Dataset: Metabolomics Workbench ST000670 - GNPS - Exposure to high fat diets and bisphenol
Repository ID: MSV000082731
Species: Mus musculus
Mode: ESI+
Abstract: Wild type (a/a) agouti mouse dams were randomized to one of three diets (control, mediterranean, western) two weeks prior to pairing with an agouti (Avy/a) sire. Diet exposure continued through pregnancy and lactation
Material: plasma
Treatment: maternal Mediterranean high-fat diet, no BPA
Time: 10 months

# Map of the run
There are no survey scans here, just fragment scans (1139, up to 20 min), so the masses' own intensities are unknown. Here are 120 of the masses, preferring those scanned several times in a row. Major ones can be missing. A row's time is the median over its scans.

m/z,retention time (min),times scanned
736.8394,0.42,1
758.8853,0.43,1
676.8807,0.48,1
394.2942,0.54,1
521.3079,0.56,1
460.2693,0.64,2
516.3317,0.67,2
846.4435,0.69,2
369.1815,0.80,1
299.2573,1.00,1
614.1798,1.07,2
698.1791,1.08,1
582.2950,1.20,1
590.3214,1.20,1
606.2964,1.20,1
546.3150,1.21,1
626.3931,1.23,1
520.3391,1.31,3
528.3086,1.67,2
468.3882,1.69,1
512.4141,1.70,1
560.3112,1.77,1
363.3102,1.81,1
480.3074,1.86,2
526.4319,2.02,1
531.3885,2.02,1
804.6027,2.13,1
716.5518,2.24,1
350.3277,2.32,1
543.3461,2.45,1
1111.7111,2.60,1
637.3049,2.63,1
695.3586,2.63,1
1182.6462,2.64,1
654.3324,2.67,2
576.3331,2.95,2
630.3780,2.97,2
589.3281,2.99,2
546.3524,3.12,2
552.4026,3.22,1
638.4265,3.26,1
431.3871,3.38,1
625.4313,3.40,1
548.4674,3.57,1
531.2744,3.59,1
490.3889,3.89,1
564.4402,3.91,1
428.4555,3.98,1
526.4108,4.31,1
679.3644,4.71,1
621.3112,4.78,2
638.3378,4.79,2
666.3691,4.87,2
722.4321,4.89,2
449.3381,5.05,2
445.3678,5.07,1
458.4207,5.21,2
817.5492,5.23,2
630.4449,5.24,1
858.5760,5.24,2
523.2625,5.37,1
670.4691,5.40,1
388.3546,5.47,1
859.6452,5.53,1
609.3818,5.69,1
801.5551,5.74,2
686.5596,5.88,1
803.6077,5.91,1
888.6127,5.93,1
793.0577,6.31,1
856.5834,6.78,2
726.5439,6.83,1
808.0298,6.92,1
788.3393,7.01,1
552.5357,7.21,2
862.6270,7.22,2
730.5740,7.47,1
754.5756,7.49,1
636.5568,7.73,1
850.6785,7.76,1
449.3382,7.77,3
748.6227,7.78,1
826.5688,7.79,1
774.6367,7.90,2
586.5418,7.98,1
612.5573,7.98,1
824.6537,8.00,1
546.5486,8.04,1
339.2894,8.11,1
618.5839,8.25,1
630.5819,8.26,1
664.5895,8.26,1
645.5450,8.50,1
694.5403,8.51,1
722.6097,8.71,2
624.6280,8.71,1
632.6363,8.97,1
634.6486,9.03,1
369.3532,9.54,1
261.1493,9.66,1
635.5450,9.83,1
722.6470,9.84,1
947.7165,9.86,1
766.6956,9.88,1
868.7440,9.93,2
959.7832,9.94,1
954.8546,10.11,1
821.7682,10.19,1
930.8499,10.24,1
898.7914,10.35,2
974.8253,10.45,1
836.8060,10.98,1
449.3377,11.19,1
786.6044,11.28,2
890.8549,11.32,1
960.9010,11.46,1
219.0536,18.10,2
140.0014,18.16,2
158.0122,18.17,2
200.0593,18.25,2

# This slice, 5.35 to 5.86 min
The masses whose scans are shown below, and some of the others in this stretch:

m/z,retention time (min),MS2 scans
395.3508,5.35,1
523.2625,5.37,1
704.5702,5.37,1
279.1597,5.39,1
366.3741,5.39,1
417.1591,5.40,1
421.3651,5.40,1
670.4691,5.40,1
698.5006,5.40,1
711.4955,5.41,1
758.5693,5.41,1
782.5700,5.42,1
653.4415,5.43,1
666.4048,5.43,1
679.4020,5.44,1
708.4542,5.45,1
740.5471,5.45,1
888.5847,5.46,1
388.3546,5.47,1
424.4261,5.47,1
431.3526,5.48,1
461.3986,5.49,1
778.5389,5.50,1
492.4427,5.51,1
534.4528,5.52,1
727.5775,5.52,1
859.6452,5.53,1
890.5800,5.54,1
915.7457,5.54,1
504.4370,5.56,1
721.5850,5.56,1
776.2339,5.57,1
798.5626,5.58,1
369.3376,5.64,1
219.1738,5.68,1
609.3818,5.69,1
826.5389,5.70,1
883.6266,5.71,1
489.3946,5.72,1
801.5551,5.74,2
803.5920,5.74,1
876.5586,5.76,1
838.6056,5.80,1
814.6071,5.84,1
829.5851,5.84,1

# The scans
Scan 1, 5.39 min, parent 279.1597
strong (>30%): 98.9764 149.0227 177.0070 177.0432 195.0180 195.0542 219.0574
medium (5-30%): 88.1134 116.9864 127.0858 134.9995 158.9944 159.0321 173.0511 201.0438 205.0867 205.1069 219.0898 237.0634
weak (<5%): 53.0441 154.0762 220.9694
Ion C16H23O4+, likely [M+H]+ of C16H22O4; structure open. Some main peaks are unassigned, so the spectrum may be mixed.

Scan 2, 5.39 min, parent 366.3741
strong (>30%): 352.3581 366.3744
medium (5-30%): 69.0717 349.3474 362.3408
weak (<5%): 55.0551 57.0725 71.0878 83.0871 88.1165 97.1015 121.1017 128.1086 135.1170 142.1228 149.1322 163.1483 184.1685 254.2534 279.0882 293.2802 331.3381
A weak lead: FA 24:1 amide, C24H47NO, [M+H]+.
Peak assignments: 55.0551: C4H7+; 69.0717: C5H9+; 83.0871: C6H11+; 97.1015: C7H13+; 121.1017: C9H13+; 128.1086: C7H14NO+; 135.1170: C10H15+; 142.1228: C8H16NO+; 149.1322: C11H17+; 163.1483: C12H19+; 184.1685: C11H22NO+; 331.3381: C24H43+; 349.3474: C24H45O+; 352.3581: C23H46NO+; 366.3744: precursor

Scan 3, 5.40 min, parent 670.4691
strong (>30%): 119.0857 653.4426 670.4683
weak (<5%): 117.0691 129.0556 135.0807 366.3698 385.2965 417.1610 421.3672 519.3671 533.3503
Ion C40H64NO7+, likely [M+NH4]+ of C40H60O7; structure open.
Peak assignments: 119.0857: C9H11+; 653.4426: C40H61O7+; 670.4683: precursor

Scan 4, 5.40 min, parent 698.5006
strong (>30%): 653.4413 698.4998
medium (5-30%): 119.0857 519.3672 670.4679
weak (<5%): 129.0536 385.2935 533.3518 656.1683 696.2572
Losses from the precursor: C2H4 to 670.4679, C2H7N to 653.4413. Candidate ion formulas, none certain: C42H68NO7+, score 0.17.

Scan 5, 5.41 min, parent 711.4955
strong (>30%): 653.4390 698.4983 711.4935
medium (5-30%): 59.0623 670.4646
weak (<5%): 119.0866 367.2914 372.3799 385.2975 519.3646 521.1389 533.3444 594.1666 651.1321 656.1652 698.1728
Ion formula probably C42H67N2O7+. Another ion of the same compound would help confirm this.

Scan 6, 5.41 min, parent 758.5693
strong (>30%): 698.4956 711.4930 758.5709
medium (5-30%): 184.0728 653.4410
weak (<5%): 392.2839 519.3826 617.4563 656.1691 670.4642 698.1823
Ion formula probably C42H81NO8P+.

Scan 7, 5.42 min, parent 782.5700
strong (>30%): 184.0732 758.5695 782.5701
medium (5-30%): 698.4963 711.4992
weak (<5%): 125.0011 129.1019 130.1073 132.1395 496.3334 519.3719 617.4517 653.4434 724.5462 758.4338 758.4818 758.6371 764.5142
Ion formula C44H81NO8P+; adduct and structure open.

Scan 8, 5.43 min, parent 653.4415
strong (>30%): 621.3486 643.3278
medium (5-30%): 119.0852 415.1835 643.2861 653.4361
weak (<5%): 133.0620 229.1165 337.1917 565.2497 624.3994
Comes out with scan 3, and the two masses fit one molecule, C40H60O7, as [M+NH4]+ there and [M+H]+ here. The ion is then C40H61O7+.

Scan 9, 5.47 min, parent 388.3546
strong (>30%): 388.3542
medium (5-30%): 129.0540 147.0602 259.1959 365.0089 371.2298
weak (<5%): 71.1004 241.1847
Elutes with scan 2, and the two masses fit one molecule, C24H47NO, as [M+H]+ there and [M+Na]+ here. The ion is then C24H47NNaO+.

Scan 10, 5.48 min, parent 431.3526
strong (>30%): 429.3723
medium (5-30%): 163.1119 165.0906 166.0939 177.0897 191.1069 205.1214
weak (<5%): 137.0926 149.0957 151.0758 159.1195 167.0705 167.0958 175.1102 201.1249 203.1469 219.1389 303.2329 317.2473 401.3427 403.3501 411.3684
Ion formula probably C28H47O3+. A better scan would help confirm this.

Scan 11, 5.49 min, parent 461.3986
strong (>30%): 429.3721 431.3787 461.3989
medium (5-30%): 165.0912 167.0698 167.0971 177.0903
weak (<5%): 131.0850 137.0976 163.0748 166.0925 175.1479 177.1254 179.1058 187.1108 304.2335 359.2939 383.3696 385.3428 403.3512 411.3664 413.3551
Ion formula C30H53O3+; adduct and structure open. A better scan would help confirm this. Some main peaks are unassigned, so the spectrum may be mixed.

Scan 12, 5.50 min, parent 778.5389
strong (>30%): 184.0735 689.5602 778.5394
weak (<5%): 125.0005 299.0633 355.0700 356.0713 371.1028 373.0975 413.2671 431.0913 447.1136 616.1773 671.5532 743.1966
phosphatidylcholine; PC 36:6; C44H76NO8P; [M+H]+.
Peak assignments: 184.0735: C5H15NO4P+; 778.5394: precursor

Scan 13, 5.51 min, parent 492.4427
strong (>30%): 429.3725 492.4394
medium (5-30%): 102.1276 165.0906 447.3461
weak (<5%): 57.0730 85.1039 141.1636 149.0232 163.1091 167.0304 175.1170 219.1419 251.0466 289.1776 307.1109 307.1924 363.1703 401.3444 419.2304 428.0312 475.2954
Candidate ion formulas, none certain: C31H58NO3+, score 0.71. Assuming C31H58NO3+: peaks explained: 429.3725 C29H49O2+, 165.0906 C10H13O2+, 102.1276 C6H16N+.

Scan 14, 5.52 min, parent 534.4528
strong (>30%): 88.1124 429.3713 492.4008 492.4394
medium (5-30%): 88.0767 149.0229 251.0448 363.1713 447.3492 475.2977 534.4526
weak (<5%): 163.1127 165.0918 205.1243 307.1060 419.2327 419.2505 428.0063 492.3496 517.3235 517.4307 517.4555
Ion formula probably C33H60NO4+.
Chance of each structure for C33H56O4 [M+NH4]+: 9% CCCC(=O)OC1Cc2c(C)c(O)c(C)c(C)c2OC1(C)CCCC(C)CCCC(C)CCCC(C)C; 4% Cc1c(C)c2c(c(C)c1O)CC(OC(=O)C(C)C)C(C)(CCCC(C)CCCC(C)CCCC(C)C)O2; 87% none of these
Peak assignments: 88.0767: C4H10NO+; 88.1124: C5H14N+; 149.0229: C8H5O3+; 165.0918: C10H13O2+; 429.3713: C29H49O2+; 447.3492: C28H47O4+; 492.4394: C31H58NO3+; 534.4526: precursor

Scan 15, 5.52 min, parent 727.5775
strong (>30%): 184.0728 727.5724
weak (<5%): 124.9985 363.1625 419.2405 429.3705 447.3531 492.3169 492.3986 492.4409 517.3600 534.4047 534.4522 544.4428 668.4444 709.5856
sphingomyelin; SM 36:3;O2; C41H79N2O6P; [M+H]+. Only the total of carbons and double bonds is known.
Peak assignments: 184.0728: C5H15NO4P+; 492.4409: C31H58NO3+; 727.5724: precursor

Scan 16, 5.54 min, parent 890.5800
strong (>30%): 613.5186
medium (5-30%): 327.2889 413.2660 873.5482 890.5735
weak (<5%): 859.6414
Fragments are those of a phosphatidylinositol. Mass fits PI 37:4, C46H81O13P, as [M+NH4]+.
Peak assignments: 327.2889: C20H39O3+; 873.5482: C46H82O13P+; 890.5735: precursor

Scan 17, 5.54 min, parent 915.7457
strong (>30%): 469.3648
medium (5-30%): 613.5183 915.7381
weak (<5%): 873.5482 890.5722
Ion formula probably C58H100NaO6+.

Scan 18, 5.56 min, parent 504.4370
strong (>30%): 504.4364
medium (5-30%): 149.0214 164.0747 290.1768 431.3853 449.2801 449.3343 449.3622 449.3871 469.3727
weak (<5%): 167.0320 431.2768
Ion formula probably C30H59NNaO3+. A better scan would help confirm this.

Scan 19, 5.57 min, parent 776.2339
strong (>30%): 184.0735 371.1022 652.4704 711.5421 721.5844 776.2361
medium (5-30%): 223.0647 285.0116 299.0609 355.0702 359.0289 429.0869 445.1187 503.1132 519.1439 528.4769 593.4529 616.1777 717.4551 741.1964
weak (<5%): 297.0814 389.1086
Reads as siloxane background ion. A better scan would help confirm this.

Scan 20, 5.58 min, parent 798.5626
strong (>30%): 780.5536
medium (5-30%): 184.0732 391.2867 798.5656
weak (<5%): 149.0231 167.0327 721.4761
Ion C44H81NO9P+, likely [M+H]+ of C44H80NO9P; structure open. Class: Glycerophospholipids.
Peak assignments: 184.0732: C5H15NO4P+; 391.2867: C24H39O4+; 780.5536: C44H79NO8P+; 798.5656: precursor

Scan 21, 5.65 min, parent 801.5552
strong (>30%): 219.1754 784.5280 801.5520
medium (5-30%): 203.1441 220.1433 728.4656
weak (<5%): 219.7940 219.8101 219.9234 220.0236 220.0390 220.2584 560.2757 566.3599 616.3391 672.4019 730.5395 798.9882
Tentatively Irganox 3114, CC(C)(C)c1cc(Cn2c(=O)n(Cc3cc(C(C)(C)C)c(O)c(C(C)(C)C)c3)c(=O)n(Cc3cc(C(C)(C)C)c(O)c(C(C)(C)C)c3)c2=O)cc(C(C)(C)C)c1O (C48H69N3O6, [M+NH4]+). Class: Benzene and substituted derivatives.
Chance of each structure for C48H69N3O6 [M+NH4]+: 66% Irganox 3114, CC(C)(C)c1cc(Cn2c(=O)n(Cc3cc(C(C)(C)C)c(O)c(C(C)(C)C)c3)c(=O)n(Cc3cc(C(C)(C)C)c(O)c(C(C)(C)C)c3)c2=O)cc(C(C)(C)C)c1O; 34% none of these
Peak assignments: 203.1441: C14H19O+; 219.1754: C15H23O+; 220.1433: C12H18N3O+; 728.4656: C44H62N3O6+; 784.5280: C48H70N3O6+; 801.5520: precursor

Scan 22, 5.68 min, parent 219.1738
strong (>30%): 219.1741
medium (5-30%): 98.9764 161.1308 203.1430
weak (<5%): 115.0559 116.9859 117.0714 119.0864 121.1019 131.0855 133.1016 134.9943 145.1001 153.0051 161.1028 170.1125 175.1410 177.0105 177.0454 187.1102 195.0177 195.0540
Ion formula C15H23O+; adduct and structure open.

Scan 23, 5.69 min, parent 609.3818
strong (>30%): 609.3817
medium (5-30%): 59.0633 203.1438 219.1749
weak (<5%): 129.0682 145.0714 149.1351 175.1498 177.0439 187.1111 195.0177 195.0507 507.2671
Ion formula probably C36H54N2O4P+. Another ion of the same compound would help confirm this.
Peak assignments: 187.1111: C13H15O+; 203.1438: C14H19O+; 219.1749: C15H23O+; 507.2671: C31H40O4P+; 609.3817: precursor

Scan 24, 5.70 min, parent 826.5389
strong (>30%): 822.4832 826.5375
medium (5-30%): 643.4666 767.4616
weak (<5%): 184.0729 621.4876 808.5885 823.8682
Ion formula C46H78NNaO8P+; adduct and structure open.

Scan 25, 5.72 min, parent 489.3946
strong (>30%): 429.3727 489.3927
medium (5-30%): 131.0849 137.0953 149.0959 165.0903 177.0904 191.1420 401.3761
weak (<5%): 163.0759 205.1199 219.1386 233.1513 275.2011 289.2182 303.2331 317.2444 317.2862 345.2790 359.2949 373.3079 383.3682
Ion formula C31H53O4+; adduct and structure open.
Peak assignments: 131.0849: C10H11+; 137.0953: C9H13O+; 149.0959: C10H13O+; 165.0903: C10H13O2+; 177.0904: C11H13O2+; 191.1420: C13H19O+; 401.3761: C28H49O+; 429.3727: C29H49O2+; 489.3927: precursor

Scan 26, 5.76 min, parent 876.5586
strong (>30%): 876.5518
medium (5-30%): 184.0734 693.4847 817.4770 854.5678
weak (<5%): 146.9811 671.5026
Ion formula probably C50H80NNaO8P+. Class: Glycerophospholipids. A better scan would help confirm this.
Peak assignments: 817.4770: C47H71NaO8P+; 876.5518: precursor

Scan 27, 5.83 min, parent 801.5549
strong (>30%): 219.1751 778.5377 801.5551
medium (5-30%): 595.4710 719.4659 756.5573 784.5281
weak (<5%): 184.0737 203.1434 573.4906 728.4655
[M+NH4]+ of C48H69N3O6; a weak lead is Irganox 3114, CC(C)(C)c1cc(Cn2c(=O)n(Cc3cc(C(C)(C)C)c(O)c(C(C)(C)C)c3)c(=O)n(Cc3cc(C(C)(C)C)c(O)c(C(C)(C)C)c3)c2=O)cc(C(C)(C)C)c1O or something close to it. Class: Benzene and substituted derivatives.
Chance of each structure for C48H69N3O6 [M+NH4]+: 49% Irganox 3114, CC(C)(C)c1cc(Cn2c(=O)n(Cc3cc(C(C)(C)C)c(O)c(C(C)(C)C)c3)c(=O)n(Cc3cc(C(C)(C)C)c(O)c(C(C)(C)C)c3)c2=O)cc(C(C)(C)C)c1O; 51% none of these
Peak assignments: 219.1751: C15H23O+; 784.5281: C48H70N3O6+; 801.5551: precursor

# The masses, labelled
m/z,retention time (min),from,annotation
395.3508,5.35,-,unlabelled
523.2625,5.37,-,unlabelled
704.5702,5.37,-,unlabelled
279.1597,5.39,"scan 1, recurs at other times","probably C16H22O4 [M+H]+ (the spectrum may be mixed) (perhaps background, or a peak's tail)"
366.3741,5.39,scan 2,"tentatively FA 24:1 amide, C24H47NO [M+H]+, usually a lab contaminant"
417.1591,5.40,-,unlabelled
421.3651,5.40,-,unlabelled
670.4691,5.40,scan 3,probably C40H60O7 [M+NH4]+
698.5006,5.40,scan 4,unlabelled
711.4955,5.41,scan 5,tentatively C42H67N2O7+
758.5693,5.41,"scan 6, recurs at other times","tentatively C42H81NO8P+ (perhaps background, or a peak's tail)"
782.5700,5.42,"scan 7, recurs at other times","probably C44H81NO8P+ (perhaps background, or a peak's tail)"
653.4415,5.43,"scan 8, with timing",probably [M+H]+ of the molecule that gives 670.4691 (C40H60O7)
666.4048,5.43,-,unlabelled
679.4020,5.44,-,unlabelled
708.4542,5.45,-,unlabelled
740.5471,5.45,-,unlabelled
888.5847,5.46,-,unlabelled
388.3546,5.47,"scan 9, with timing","probably [M+Na]+ of the molecule that gives 366.3741 (tentatively FA 24:1 amide), usually a lab contaminant"
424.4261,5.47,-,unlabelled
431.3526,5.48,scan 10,tentatively C28H47O3+
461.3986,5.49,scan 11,probably C30H53O3+ (the spectrum may be mixed)
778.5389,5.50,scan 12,"PC 36:6, C44H76NO8P [M+H]+"
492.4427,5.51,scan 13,unlabelled
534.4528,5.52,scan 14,tentatively C33H60NO4+
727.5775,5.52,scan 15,"SM 36:3;O2, C41H79N2O6P [M+H]+"
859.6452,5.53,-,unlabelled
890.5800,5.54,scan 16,"PI 37:4, C46H81O13P [M+NH4]+"
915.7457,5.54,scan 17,tentatively C58H100NaO6+
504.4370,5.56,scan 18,tentatively C30H59NNaO3+
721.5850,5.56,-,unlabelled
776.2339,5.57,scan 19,probably a siloxane background ion
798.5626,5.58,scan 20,probably C44H80NO9P [M+H]+
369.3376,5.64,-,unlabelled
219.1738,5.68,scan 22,probably C15H23O+
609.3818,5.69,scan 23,tentatively C36H54N2O4P+
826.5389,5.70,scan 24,probably C46H78NNaO8P+
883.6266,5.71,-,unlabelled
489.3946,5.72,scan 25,C31H53O4+
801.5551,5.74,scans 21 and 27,"tentatively Irganox 3114, C48H69N3O6 [M+NH4]+, usually a lab contaminant"
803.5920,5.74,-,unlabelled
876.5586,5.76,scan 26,tentatively C50H80NNaO8P+
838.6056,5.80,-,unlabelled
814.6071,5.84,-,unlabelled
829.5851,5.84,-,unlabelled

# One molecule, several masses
- At 5.39 min, 2 masses probably come from one molecule, tentatively FA 24:1 amide (C24H47NO), usually a lab contaminant: 366.3741 [M+H]+ and 388.3546 [M+Na]+.
- At 5.40 min, 2 masses probably come from one molecule, C40H60O7: 670.4691 [M+NH4]+ and 653.4415 [M+H]+.